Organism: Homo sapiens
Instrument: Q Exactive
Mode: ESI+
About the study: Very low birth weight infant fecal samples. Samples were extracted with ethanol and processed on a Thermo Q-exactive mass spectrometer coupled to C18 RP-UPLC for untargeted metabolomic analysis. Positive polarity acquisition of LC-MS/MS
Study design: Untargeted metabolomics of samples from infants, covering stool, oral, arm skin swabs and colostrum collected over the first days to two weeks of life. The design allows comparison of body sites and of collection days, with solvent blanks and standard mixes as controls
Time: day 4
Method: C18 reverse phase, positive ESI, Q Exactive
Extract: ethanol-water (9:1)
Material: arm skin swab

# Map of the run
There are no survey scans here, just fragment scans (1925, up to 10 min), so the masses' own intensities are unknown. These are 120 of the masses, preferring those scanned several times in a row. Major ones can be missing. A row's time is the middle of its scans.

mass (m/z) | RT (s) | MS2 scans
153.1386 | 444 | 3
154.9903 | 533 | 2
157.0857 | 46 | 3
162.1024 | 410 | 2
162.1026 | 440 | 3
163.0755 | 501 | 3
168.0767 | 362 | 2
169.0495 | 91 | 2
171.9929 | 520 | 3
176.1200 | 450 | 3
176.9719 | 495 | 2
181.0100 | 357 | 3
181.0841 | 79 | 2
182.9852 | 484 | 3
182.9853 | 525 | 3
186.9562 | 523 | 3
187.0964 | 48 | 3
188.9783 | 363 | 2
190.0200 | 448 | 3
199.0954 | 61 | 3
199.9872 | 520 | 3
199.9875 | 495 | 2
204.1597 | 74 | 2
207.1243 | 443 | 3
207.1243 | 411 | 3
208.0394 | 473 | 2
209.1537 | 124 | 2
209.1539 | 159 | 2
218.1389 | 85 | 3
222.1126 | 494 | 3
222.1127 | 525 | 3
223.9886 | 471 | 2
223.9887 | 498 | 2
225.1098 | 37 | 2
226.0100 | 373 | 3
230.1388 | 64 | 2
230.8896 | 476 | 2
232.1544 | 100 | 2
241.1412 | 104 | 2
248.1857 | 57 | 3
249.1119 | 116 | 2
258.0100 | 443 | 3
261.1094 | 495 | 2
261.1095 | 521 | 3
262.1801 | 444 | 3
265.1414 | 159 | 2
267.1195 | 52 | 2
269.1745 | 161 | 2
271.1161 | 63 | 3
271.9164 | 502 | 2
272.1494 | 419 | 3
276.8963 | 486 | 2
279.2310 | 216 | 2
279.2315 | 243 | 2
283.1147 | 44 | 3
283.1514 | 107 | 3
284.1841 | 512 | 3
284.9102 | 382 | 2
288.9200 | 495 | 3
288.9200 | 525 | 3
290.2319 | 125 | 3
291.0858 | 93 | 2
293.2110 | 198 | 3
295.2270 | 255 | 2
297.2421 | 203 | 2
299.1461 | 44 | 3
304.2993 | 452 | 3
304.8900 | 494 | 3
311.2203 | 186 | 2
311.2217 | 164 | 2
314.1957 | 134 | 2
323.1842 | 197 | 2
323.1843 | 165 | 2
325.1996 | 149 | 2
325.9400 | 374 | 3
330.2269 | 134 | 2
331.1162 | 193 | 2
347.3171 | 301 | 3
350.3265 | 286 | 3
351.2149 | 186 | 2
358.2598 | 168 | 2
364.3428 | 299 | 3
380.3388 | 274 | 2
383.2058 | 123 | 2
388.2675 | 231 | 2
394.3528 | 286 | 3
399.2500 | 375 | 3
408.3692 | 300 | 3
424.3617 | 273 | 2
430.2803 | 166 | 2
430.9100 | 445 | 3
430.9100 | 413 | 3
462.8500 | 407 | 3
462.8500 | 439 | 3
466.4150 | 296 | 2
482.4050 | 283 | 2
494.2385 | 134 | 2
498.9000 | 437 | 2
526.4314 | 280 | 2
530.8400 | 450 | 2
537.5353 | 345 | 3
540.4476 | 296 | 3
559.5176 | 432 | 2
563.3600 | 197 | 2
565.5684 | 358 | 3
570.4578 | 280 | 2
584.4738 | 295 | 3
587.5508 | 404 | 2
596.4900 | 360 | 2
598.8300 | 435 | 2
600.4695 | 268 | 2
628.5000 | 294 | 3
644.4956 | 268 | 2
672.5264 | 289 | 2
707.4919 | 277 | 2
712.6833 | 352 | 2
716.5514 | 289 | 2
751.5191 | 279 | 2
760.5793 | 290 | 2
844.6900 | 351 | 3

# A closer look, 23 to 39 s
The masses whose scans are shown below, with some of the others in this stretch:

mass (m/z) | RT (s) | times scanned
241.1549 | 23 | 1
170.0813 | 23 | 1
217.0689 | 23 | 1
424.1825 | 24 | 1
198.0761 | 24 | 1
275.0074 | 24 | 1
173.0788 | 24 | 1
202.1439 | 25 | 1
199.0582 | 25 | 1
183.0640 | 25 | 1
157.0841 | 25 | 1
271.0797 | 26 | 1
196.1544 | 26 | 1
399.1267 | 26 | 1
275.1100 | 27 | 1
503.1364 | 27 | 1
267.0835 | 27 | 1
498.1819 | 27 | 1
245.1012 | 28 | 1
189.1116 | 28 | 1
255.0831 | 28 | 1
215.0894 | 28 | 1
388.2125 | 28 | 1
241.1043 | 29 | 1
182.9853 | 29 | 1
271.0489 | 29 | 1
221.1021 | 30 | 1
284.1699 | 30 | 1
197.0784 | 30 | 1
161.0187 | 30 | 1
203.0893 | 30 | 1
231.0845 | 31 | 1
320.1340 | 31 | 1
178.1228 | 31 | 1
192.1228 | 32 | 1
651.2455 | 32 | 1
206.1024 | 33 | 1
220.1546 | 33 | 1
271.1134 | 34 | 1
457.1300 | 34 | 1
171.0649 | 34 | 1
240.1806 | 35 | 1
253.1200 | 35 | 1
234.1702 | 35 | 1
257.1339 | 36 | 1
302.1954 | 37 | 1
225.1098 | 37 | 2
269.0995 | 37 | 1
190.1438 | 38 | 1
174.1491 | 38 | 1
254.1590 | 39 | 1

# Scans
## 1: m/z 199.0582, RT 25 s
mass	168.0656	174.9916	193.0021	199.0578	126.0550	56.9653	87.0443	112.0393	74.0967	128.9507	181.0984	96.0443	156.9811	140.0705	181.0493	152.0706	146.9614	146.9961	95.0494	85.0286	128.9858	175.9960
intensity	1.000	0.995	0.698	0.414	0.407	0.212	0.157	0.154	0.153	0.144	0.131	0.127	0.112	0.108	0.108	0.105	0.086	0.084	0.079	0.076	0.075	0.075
Ion formula probably C7H12NaO5+. Another ion of the same compound would help confirm this. Some main peaks are unassigned, so the spectrum may be mixed.

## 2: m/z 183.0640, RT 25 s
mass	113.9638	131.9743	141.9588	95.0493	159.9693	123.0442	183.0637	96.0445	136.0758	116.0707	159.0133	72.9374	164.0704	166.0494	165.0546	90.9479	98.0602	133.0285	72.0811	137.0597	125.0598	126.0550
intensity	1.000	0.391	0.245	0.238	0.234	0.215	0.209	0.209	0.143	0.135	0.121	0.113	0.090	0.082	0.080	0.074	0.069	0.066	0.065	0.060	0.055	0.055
Ion formula probably C9H11O4+. This scan alone may not settle the call. Some main peaks are unassigned, so the spectrum may be mixed.

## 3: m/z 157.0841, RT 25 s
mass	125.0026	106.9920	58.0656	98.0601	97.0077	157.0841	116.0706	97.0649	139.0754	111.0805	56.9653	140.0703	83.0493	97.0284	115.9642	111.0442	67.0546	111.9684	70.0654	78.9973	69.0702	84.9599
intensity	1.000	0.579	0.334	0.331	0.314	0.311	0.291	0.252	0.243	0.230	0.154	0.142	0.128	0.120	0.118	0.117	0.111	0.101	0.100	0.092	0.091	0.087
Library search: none. No formula scored well. Low-mass fragments fit 116.0706 C5H10NO2+, 83.0493 C5H7O+.

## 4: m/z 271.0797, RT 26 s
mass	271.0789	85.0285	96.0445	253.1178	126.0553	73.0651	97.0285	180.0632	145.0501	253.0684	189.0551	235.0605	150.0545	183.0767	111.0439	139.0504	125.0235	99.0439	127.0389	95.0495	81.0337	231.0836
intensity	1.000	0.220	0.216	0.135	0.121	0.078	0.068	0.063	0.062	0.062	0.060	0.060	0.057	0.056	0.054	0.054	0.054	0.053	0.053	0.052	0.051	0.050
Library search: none. No formula scored well. Neutral losses: H2O to 253.0684. Low-mass fragments fit 139.0504 C6H7N2O2+, 126.0553 C6H8NO2+, 95.0495 C6H7O+, 85.0285 C4H5O2+, 81.0337 C5H5O+, 73.0651 C4H9O+.

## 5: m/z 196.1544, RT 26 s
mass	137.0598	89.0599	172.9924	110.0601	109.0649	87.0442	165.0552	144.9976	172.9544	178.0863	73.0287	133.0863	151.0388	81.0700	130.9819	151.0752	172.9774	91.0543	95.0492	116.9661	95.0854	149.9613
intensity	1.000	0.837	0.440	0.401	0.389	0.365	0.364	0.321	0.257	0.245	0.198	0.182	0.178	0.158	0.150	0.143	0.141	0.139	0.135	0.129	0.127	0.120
Ion formula probably C8H22NO4+.

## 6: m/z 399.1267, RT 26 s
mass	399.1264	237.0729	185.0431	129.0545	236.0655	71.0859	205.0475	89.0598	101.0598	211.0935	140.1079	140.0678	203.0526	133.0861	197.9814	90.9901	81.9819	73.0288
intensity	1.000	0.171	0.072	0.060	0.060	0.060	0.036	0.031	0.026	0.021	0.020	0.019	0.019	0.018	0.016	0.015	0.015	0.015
Ion C16H24NaO10+, likely [M+Na]+ of C16H24O10; structure open. Confidence 0.77.
Peak assignments: 71.0859 = C5H11+; 73.0288 = C3H5O2+; 89.0598 = C4H9O2+; 101.0598 = C5H9O2+; 129.0545 = C6H9O3+; 133.0861 = C6H13O3+; 185.0431 = C6H10NaO5+; 203.0526 = C6H12NaO6+; 205.0475 = C9H10NaO4+; 211.0935 = C9H16NaO4+; 236.0655 = C10H13NaO5+•; 237.0729 = C10H14NaO5+; 399.1264 = C16H24NaO10+ precursor

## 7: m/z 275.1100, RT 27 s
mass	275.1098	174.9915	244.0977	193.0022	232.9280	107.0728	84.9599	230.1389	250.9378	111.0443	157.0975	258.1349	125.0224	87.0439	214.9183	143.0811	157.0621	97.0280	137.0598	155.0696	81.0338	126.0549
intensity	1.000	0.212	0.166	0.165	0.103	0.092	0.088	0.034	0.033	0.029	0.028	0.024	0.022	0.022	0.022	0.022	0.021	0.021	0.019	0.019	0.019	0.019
Ion formula C10H20NaO7+; adduct and structure open. This scan alone may not settle the call.

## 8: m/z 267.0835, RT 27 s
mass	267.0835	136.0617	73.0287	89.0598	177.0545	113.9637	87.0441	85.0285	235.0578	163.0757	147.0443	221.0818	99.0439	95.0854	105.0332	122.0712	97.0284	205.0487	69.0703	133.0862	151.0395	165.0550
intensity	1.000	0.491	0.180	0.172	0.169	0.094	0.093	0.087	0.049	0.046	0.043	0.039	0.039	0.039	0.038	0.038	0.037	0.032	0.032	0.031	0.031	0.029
Ion formula probably C11H16NaO6+. Confidence 0.65.
Peak assignments: 69.0703 = C5H9+; 73.0287 = C3H5O2+; 85.0285 = C4H5O2+; 87.0441 = C4H7O2+; 89.0598 = C4H9O2+; 95.0854 = C7H11+; 97.0284 = C5H5O2+; 99.0439 = C5H7O2+; 105.0332 = C7H5O+; 133.0862 = C6H13O3+; 147.0443 = C9H7O2+; 151.0395 = C8H7O3+; 163.0757 = C10H11O2+; 165.0550 = C9H9O3+; 177.0545 = C10H9O3+; 235.0578 = C10H12NaO5+ (loss of CH4O); 267.0835 = C11H16NaO6+ precursor

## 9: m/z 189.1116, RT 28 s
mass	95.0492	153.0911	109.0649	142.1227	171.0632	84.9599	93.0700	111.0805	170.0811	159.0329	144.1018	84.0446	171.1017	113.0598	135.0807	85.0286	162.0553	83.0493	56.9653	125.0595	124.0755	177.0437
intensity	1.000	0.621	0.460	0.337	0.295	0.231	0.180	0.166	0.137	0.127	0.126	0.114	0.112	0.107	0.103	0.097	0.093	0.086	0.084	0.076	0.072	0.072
Ion C9H17O4+, likely [M+H]+ of C9H16O4; structure open. Confidence 0.81.
Peak assignments: 83.0493 = C5H7O+; 85.0286 = C4H5O2+; 93.0700 = C7H9+; 95.0492 = C6H7O+; 109.0649 = C7H9O+; 111.0805 = C7H11O+ (loss of C2H6O3); 113.0598 = C6H9O2+ (loss of C3H8O2); 125.0595 = C7H9O2+; 135.0807 = C9H11O+ (loss of 3 H2O); 153.0911 = C9H13O2+ (loss of 2 H2O); 171.1017 = C9H15O3+ (loss of H2O)

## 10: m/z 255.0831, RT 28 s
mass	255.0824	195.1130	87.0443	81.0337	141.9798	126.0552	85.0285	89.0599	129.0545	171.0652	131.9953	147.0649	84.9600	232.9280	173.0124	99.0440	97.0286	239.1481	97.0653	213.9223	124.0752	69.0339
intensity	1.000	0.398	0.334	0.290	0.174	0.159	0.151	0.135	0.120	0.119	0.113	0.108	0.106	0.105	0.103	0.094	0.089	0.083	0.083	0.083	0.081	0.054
Ion C10H16NaO6+, likely [M+Na]+ of C10H16O6; structure open. This scan alone may not settle the call. Confidence 0.83.
Peak assignments: 69.0339 = C4H5O+; 81.0337 = C5H5O+; 85.0285 = C4H5O2+; 87.0443 = C4H7O2+; 89.0599 = C4H9O2+; 97.0286 = C5H5O2+; 97.0653 = C6H9O+; 99.0440 = C5H7O2+; 129.0545 = C6H9O3+; 147.0649 = C6H11O4+; 171.0652 = C8H11O4+ (loss of C2H5NaO2); 255.0824 = C10H16NaO6+ precursor

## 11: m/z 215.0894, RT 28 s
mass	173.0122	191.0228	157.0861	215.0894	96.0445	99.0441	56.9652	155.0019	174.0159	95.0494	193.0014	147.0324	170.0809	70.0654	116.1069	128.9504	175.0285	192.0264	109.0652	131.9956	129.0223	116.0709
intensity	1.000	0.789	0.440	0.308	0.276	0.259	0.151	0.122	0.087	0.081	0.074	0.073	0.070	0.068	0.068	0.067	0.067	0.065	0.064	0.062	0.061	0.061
Ion formula probably C8H16NaO5+. Another ion of the same compound would help confirm this. Some main peaks are unassigned, so the spectrum may be mixed.

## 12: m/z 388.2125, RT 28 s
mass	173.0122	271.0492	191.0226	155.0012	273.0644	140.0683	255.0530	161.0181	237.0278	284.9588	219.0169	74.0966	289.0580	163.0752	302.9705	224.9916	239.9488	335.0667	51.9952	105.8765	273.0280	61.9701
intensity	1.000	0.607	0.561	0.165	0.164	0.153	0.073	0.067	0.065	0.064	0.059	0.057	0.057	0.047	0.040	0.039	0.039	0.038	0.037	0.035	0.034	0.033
Ion formula probably C22H30NO5+. This scan alone may not settle the call.

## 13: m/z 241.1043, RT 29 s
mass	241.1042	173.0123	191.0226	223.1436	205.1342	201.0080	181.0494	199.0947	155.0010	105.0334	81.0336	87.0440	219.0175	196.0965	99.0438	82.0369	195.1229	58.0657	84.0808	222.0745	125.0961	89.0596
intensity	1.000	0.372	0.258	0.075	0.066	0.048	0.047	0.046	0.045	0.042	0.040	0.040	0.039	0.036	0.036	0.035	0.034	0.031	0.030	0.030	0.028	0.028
Ion formula probably C10H18NaO5+. Another ion of the same compound would help confirm this.

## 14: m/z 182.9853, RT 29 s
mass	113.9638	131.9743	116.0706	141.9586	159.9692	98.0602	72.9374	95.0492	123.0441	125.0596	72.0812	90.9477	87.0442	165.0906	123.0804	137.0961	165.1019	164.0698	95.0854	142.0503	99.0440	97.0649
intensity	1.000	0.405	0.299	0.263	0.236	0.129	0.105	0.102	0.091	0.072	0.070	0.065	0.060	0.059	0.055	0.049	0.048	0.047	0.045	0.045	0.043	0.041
Probably not a sample metabolite as such: iron adduct ion, FeC5H7N2O2+. This scan alone may not settle the call. Confidence 0.92.

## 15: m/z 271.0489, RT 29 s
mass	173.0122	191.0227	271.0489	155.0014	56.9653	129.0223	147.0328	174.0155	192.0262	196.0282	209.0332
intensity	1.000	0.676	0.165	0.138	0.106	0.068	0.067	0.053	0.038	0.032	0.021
Reads as metal adduct ion. Confidence 0.67.

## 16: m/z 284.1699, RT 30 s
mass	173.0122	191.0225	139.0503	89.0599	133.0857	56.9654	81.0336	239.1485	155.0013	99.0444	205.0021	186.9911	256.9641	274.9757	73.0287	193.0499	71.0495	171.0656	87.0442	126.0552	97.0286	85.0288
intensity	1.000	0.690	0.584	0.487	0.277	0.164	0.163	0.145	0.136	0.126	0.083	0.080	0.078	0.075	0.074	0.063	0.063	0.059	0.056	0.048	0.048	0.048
Ion formula probably C11H26NO7+. Another ion of the same compound would help confirm this. Some main peaks are unassigned, so the spectrum may be mixed.

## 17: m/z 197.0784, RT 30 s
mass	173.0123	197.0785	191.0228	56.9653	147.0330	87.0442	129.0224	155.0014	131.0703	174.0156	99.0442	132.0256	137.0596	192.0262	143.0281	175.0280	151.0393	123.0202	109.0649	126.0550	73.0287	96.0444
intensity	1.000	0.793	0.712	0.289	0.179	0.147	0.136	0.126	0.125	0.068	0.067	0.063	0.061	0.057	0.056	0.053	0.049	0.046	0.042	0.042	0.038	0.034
Ion formula probably C8H14NaO4+. This scan alone may not settle the call. Some main peaks are unassigned, so the spectrum may be mixed.

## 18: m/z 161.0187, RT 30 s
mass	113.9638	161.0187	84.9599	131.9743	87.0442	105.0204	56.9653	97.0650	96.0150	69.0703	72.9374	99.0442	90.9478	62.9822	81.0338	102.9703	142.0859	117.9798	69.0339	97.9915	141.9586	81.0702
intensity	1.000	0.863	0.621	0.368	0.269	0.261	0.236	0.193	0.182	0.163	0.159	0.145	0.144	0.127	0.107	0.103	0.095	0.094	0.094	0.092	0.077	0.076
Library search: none. No formula scored well.

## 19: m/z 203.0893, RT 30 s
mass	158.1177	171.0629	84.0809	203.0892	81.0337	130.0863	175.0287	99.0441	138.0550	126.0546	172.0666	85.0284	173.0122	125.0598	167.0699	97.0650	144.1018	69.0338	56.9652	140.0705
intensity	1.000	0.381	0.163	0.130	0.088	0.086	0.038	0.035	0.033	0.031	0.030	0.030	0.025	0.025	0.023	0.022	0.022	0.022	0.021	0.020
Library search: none. No formula scored well. Neutral losses: CH4O to 171.0629. Low-mass fragments fit 84.0809 C5H10N+.

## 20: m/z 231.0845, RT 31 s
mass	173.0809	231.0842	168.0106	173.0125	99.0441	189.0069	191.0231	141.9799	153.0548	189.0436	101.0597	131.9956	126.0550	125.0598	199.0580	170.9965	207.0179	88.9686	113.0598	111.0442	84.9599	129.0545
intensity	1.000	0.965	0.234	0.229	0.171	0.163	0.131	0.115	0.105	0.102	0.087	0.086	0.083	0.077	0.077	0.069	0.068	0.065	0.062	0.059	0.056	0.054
Ion C8H16NaO6+, likely [M+Na]+ of C8H16O6; structure open. This scan alone may not settle the call. Confidence 0.90.
Peak assignments: 99.0441 = C5H7O2+; 101.0597 = C5H9O2+; 111.0442 = C6H7O2+; 113.0598 = C6H9O2+; 125.0598 = C7H9O2+; 129.0545 = C6H9O3+; 153.0548 = C8H9O3+; 173.0809 = C8H13O4+; 199.0580 = C7H12NaO5+ (loss of CH4O); 231.0842 = C8H16NaO6+ precursor

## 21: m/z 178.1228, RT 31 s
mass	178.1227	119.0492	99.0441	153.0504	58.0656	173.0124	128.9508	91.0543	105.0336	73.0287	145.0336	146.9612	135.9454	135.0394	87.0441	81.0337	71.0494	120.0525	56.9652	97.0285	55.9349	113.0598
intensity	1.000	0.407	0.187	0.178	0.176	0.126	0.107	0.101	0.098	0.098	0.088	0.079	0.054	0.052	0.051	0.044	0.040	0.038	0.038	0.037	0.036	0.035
[M]+ of C11H16NO, probably trimethyl(phenacyl)azanium, C[N+](C)(C)CC(=O)c1ccccc1.

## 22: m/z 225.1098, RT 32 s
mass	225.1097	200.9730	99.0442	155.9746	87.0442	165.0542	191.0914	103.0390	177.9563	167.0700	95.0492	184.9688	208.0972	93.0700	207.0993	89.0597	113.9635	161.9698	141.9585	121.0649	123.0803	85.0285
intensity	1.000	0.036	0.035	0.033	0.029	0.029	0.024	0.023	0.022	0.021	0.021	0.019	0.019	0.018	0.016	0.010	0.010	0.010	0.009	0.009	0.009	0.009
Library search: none. No formula scored well. Neutral losses: H2O to 207.0993. Low-mass fragments fit 103.0390 C4H7O3+, 89.0597 C4H9O2+, 87.0442 C4H7O2+, 85.0285 C4H5O2+.

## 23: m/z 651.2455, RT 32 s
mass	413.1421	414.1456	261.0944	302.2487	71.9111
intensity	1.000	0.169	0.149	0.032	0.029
Ion formula probably C23H43N2O19+. Another ion of the same compound would help confirm this. Confidence 0.62.
Peak assignments: 261.0944 = C6H17N2O9+; 413.1421 = C14H25N2O12+

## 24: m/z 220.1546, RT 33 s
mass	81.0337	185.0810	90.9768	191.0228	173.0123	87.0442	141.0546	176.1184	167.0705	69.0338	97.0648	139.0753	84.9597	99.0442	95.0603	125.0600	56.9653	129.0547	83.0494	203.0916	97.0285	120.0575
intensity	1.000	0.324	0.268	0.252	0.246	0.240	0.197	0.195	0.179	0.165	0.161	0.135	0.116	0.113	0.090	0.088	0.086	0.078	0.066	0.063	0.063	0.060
Ion formula probably C10H22NO4+. Confidence 0.77.
Peak assignments: 69.0338 = C4H5O+; 81.0337 = C5H5O+; 83.0494 = C5H7O+; 87.0442 = C4H7O2+; 97.0285 = C5H5O2+; 97.0648 = C6H9O+; 99.0442 = C5H7O2+; 125.0600 = C7H9O2+; 139.0753 = C8H11O2+

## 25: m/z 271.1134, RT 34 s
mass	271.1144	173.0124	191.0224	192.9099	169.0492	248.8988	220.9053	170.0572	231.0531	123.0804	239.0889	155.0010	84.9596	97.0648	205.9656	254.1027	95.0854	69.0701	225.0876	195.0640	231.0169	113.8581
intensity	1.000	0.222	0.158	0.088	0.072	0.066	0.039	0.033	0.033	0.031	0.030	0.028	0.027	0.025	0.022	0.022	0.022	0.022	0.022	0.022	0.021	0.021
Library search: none. No formula scored well. Low-mass fragments fit 95.0854 C7H11+, 69.0701 C5H9+.

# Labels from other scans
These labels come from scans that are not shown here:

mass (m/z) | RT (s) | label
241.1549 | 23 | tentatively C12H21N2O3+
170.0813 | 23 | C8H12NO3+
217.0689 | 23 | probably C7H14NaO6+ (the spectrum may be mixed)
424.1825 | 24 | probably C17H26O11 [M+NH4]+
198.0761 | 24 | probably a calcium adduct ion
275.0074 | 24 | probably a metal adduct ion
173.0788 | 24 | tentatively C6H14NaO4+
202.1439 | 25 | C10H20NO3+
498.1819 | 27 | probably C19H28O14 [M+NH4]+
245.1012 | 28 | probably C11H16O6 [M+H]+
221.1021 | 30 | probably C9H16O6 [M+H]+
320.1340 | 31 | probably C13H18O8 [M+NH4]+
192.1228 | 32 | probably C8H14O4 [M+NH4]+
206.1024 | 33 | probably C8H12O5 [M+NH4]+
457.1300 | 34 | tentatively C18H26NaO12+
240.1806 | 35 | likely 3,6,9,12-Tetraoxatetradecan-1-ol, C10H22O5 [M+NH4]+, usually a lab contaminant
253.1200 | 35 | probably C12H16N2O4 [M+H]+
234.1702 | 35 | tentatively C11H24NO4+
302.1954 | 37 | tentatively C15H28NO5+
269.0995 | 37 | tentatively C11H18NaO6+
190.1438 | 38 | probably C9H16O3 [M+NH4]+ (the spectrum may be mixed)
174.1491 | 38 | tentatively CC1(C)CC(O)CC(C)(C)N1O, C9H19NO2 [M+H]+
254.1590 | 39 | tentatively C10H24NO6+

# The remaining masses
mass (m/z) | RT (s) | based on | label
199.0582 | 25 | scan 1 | tentatively C7H12NaO5+ (the spectrum may be mixed)
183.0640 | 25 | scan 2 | tentatively C9H11O4+ (the spectrum may be mixed)
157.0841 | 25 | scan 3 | unknown
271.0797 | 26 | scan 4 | unknown
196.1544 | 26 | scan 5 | tentatively C8H22NO4+
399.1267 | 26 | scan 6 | probably C16H24O10 [M+Na]+
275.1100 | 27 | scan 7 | probably C10H20NaO7+
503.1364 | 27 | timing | probably [M+Na]+ of the molecule that gives 498.1819 (C19H28O14)
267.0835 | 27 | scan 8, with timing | probably [M+Na]+ of the molecule that gives 245.1012 (C11H16O6)
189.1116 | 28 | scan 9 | probably C9H16O4 [M+H]+
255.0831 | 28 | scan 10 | probably C10H16O6 [M+Na]+
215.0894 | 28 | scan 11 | tentatively C8H16NaO5+ (the spectrum may be mixed)
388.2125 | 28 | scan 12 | tentatively C22H30NO5+
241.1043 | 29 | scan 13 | tentatively C10H18NaO5+
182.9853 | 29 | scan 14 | probably an iron adduct ion
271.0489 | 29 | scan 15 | probably a metal adduct ion
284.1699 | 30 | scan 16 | tentatively C11H26NO7+ (the spectrum may be mixed)
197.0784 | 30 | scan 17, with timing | probably [M+Na]+ of the molecule that gives 192.1228 (C8H14O4)
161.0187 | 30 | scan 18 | unknown
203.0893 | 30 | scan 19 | unknown
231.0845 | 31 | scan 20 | probably C8H16O6 [M+Na]+
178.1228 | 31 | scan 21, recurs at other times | likely trimethyl(phenacyl)azanium, C11H16NO [M]+ (perhaps background, or a peak's tail)
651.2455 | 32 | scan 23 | tentatively C23H43N2O19+
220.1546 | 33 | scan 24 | tentatively C10H22NO4+
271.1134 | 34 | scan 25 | unknown
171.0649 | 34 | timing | probably [M+H-H2O]+ of the molecule that gives 206.1024 (C8H12O5)
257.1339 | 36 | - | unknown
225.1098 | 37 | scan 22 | unknown

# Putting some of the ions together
- At 27 s, 2 masses probably come from one molecule, C19H28O14: 498.1819 [M+NH4]+ and 503.1364 [M+Na]+.
- At 28 s, 2 masses probably come from one molecule, C11H16O6: 245.1012 [M+H]+ and 267.0835 [M+Na]+.
- At 32 s, 2 masses probably come from one molecule, C8H14O4: 192.1228 [M+NH4]+ and 197.0784 [M+Na]+.
- At 33 s, 2 masses probably come from one molecule, C8H12O5: 206.1024 [M+NH4]+ and 171.0649 [M+H-H2O]+.